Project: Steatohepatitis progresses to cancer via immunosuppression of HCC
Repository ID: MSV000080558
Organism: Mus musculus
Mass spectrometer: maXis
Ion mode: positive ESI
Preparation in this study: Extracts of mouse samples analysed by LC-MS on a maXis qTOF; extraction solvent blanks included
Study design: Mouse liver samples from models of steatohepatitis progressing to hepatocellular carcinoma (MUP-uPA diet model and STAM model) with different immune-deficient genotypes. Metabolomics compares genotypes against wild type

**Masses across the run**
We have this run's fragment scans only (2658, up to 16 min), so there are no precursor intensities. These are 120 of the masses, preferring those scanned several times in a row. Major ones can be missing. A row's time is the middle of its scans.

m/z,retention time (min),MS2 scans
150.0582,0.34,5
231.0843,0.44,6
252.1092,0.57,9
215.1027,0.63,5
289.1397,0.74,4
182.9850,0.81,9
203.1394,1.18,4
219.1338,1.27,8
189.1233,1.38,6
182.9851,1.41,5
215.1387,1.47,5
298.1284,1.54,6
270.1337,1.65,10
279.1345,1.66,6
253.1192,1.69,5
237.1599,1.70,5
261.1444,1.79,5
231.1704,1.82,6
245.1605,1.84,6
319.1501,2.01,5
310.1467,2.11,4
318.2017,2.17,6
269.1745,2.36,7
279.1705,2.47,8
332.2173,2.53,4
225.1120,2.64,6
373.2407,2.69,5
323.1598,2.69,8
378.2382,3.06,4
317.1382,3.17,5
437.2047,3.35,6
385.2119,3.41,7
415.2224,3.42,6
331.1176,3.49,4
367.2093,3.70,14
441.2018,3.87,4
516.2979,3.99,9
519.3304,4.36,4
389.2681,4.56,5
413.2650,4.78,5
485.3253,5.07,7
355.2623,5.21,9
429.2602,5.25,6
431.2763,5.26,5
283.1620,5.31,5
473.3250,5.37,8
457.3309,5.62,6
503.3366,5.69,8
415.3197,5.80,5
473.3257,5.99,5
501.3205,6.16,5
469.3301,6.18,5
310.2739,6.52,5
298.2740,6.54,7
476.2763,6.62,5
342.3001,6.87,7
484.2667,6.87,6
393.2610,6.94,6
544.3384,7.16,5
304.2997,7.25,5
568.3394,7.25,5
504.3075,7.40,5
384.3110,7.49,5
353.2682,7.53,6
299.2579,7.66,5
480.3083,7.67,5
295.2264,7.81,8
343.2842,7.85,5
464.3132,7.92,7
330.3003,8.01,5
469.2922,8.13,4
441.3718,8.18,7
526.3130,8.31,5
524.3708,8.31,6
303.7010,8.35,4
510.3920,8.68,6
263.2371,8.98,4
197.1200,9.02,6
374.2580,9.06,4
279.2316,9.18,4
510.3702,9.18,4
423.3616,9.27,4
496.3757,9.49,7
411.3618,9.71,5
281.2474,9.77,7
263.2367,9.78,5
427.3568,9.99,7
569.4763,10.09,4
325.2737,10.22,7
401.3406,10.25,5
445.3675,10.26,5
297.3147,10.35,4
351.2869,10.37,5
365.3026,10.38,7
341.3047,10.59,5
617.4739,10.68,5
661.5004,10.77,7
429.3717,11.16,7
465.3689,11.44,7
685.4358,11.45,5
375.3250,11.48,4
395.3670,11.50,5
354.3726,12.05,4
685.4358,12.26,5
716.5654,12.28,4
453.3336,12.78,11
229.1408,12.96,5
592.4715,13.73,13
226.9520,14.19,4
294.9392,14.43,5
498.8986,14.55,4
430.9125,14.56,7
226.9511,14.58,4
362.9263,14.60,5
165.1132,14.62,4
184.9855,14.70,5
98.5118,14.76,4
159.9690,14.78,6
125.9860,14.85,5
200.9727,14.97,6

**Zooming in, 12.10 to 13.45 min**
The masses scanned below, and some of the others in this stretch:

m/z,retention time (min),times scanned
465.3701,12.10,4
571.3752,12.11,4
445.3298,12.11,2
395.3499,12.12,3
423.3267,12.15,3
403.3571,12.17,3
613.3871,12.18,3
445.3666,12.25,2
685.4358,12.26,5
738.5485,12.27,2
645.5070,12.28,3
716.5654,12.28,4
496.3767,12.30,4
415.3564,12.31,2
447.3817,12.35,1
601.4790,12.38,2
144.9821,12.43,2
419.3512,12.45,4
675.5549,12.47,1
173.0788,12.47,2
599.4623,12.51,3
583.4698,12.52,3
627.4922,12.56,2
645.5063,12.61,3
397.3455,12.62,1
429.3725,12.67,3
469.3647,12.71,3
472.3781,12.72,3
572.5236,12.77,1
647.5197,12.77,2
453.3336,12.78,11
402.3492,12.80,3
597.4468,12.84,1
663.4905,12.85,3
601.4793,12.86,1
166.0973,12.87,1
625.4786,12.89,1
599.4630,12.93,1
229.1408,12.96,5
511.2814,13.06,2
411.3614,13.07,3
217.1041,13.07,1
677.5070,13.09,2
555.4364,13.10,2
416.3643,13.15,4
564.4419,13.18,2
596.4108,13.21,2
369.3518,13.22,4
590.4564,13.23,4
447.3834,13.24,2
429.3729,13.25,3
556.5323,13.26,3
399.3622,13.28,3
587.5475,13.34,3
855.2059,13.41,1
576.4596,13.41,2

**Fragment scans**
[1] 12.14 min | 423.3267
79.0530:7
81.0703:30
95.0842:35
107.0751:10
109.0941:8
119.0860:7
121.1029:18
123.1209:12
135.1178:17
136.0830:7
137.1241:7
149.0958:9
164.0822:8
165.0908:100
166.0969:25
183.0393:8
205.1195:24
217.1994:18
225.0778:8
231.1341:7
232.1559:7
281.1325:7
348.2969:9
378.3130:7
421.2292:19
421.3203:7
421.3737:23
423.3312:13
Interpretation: Ion formula probably C29H43O2+. A better scan would help confirm this.

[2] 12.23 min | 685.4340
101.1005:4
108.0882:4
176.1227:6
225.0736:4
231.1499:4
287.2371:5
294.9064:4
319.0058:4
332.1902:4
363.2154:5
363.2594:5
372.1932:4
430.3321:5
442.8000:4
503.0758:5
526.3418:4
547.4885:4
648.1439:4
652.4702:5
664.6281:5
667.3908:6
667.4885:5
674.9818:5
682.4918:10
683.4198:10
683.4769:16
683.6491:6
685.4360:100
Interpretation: Ion formula probably C42H63NaO4P+. Another ion of the same compound would help confirm this.

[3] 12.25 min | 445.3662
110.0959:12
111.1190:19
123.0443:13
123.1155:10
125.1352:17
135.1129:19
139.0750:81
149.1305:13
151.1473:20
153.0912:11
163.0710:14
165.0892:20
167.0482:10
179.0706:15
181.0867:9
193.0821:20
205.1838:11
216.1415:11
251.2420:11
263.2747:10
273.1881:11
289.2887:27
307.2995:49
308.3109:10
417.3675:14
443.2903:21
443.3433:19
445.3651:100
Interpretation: Composition C29H49O3+; not identified further. A better scan would help confirm this.

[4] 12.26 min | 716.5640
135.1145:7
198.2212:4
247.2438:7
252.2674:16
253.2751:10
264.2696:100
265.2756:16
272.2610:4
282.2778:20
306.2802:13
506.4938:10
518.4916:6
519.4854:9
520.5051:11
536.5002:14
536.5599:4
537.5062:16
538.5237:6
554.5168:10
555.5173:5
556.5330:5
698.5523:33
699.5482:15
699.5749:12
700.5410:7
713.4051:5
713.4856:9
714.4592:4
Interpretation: Ion formula probably C40H78NO9+.

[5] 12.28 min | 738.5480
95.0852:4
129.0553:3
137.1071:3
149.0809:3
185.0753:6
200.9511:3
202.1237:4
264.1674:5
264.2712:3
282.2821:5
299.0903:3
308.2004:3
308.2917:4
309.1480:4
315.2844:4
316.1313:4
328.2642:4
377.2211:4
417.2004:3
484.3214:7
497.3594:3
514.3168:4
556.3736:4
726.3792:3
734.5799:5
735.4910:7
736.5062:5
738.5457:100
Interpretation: Composition C40H77NNaO9+; not identified further. Another ion of the same compound would help confirm this.

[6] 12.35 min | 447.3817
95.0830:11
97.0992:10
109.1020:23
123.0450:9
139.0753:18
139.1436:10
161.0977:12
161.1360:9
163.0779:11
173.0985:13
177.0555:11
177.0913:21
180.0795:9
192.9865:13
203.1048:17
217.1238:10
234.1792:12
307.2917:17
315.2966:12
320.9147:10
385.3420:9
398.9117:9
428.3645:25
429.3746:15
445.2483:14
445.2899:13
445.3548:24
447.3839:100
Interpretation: Ion formula probably C29H51O3+.

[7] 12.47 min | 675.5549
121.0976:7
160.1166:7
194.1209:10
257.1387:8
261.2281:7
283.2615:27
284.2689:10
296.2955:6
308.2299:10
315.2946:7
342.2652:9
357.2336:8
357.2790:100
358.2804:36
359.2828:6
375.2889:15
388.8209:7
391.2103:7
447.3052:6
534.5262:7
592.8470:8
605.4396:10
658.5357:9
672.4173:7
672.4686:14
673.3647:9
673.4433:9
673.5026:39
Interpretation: Ion formula probably C42H75O6+.

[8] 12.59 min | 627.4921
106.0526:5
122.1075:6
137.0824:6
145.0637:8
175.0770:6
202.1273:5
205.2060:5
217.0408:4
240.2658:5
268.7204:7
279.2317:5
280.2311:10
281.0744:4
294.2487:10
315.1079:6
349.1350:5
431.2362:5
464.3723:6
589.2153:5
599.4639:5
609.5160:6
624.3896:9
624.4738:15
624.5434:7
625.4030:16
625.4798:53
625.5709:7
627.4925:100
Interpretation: Ion formula probably C38H68NaO5+. Another ion of the same compound would help confirm this.

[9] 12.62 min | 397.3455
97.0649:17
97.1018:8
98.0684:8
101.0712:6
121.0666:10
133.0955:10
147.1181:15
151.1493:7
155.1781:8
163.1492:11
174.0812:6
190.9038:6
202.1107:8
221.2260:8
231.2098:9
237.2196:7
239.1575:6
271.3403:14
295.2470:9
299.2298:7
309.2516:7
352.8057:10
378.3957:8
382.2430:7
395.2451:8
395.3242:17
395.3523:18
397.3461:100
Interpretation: Ion formula probably C28H45O+. A better scan would help confirm this.

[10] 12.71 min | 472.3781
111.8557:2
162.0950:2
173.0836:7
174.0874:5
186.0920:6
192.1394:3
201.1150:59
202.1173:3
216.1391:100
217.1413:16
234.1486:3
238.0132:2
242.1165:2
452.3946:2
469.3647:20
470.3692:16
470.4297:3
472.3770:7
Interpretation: Ion formula probably C30H50NO3+. (p = 0.71).
Annotated peaks: 186.0920: C12H12NO+; 201.1150: C13H15NO+•; 216.1391: C14H18NO+; 472.3770: precursor

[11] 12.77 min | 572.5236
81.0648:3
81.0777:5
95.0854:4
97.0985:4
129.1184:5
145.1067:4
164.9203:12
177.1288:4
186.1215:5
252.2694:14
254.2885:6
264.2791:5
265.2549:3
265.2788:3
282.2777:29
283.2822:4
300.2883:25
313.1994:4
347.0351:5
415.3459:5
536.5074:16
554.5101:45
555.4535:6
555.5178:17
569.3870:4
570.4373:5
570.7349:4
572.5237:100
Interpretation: Composition C34H70NO5+; not identified further.

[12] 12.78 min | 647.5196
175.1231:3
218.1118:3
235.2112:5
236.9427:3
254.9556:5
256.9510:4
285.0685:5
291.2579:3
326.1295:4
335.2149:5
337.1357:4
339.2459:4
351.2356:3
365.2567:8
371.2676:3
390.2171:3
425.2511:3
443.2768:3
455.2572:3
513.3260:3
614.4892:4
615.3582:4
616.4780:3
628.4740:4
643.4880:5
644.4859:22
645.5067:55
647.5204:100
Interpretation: Ion formula probably C38H72NaO6+. This spectrum alone may not be enough to confirm it.

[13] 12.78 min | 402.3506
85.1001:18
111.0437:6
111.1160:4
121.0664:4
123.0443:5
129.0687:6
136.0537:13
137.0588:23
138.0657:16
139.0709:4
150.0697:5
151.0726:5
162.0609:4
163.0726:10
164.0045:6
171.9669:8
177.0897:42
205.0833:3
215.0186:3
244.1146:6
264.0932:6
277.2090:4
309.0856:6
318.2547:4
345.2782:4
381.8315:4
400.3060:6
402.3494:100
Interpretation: Small ions: 138.0657 C6H8N3O+, 123.0443 C7H7O2+.

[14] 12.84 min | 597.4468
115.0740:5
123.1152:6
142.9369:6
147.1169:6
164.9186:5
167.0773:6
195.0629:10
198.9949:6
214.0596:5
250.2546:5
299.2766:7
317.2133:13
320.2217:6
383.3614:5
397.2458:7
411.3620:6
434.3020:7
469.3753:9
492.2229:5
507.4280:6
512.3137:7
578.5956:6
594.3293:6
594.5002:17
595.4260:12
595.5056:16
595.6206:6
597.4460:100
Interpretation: Small ions: 147.1169 C11H15+.

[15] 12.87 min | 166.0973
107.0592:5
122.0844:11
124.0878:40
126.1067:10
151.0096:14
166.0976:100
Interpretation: Ion C8H12N3O+, likely [M+H]+ of C8H11N3O; structure open. (p = 0.89).
Ranked candidates for C8H11N3O [M+H]+: CC(=O)Nc1nc(N)ccc1C (in silico), p=10%; CC(=O)Nc1cc(C)cc(N)n1 (in silico), p=4%; CC(=O)Nc1ccc(C)c(N)n1 (in silico), p=4%; none of these, p=82%
Annotated peaks: 122.0844: C7H10N2+•; 124.0878: C6H10N3+ loss of C2H2O; 166.0976: precursor

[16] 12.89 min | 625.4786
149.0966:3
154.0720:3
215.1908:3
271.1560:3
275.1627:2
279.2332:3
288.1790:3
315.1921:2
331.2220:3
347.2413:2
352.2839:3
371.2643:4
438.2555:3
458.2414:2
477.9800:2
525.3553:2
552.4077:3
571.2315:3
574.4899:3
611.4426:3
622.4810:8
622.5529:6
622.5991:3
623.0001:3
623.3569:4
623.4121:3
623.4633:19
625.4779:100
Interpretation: Ion formula probably C38H66NaO5+. Another ion of the same compound would help confirm this.

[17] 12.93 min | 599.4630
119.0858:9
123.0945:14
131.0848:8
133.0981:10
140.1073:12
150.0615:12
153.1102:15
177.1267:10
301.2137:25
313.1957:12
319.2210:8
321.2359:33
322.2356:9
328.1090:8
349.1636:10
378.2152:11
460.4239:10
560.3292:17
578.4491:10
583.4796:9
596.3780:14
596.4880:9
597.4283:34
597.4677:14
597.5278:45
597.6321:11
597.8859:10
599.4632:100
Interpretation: Small ions: 140.1073 C8H14NO+, 119.0858 C9H11+.

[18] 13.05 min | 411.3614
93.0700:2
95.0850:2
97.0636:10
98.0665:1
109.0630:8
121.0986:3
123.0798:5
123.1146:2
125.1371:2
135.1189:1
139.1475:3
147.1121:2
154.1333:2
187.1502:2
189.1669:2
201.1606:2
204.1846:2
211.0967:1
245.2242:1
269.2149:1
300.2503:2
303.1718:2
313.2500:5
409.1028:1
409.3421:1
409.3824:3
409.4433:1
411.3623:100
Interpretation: Ion formula probably C29H47O+. A better scan would help confirm this.

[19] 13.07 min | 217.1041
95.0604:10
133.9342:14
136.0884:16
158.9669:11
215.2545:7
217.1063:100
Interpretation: Reads as inorganic or metal-containing ion. A better scan would help confirm this. (p = 0.77)

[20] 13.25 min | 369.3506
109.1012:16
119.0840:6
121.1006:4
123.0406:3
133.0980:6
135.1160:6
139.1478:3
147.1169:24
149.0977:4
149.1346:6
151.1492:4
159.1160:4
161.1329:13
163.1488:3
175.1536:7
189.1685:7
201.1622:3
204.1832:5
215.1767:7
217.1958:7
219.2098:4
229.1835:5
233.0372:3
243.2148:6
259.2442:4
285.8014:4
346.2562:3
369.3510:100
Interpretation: Composition C27H45+; not identified further.

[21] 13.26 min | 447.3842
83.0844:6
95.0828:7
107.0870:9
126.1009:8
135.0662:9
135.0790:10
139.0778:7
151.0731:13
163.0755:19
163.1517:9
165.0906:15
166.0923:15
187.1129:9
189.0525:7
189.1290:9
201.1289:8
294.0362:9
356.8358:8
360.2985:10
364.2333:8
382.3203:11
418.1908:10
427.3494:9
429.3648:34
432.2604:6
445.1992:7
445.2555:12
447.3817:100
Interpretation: Ion formula probably C29H51O3+.

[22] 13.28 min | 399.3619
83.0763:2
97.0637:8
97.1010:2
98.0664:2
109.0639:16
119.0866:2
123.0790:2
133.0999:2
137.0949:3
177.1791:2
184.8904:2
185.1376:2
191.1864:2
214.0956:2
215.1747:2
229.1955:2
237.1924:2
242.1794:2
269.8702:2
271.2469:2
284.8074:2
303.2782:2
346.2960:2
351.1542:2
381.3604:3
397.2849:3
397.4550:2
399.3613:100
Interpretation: Ion formula probably C28H47O+.

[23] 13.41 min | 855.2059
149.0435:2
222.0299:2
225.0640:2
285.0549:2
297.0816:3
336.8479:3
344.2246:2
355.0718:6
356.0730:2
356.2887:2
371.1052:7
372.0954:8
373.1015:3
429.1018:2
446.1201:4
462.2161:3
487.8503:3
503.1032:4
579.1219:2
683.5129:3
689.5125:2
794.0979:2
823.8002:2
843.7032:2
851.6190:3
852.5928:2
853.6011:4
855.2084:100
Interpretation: Ion formula probably C42H40NaO18+. A better scan would help confirm this.

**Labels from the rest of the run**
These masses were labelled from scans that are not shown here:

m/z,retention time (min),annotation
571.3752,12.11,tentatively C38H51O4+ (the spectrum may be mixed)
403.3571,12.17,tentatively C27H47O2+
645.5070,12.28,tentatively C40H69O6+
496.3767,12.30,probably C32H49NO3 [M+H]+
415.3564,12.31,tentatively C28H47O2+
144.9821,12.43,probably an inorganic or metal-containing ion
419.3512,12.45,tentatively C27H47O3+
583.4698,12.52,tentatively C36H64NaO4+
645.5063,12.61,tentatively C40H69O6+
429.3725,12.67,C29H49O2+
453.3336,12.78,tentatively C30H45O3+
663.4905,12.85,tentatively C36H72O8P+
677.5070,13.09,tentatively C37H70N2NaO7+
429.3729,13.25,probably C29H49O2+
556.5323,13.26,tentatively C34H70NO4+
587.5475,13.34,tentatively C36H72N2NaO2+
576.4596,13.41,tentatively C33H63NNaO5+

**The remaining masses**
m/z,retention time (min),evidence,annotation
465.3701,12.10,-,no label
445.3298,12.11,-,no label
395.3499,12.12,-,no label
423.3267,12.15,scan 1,tentatively C29H43O2+
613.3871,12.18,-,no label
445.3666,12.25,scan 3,probably C29H49O3+
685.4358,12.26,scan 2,tentatively C42H63NaO4P+
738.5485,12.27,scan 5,probably C40H77NNaO9+
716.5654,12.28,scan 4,tentatively C40H78NO9+
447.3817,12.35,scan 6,tentatively C29H51O3+
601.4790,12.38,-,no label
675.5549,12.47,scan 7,tentatively C42H75O6+
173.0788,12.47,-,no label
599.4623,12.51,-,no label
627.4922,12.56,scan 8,tentatively C38H68NaO5+
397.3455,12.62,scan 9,tentatively C28H45O+
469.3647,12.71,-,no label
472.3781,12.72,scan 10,tentatively C30H50NO3+
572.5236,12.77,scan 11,probably C34H70NO5+
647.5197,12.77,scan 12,tentatively C38H72NaO6+
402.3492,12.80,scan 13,no label
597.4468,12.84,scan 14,no label
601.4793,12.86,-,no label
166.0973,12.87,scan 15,probably C8H11N3O [M+H]+
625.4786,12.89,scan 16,tentatively C38H66NaO5+
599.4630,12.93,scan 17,no label
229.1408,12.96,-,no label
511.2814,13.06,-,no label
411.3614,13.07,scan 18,tentatively C29H47O+
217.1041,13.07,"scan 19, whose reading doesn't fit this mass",no label
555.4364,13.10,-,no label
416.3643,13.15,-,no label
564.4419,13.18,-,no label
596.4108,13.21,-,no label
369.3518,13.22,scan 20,probably C27H45+
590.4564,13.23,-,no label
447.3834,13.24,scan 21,tentatively C29H51O3+
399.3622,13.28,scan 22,tentatively C28H47O+
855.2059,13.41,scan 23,tentatively C42H40NaO18+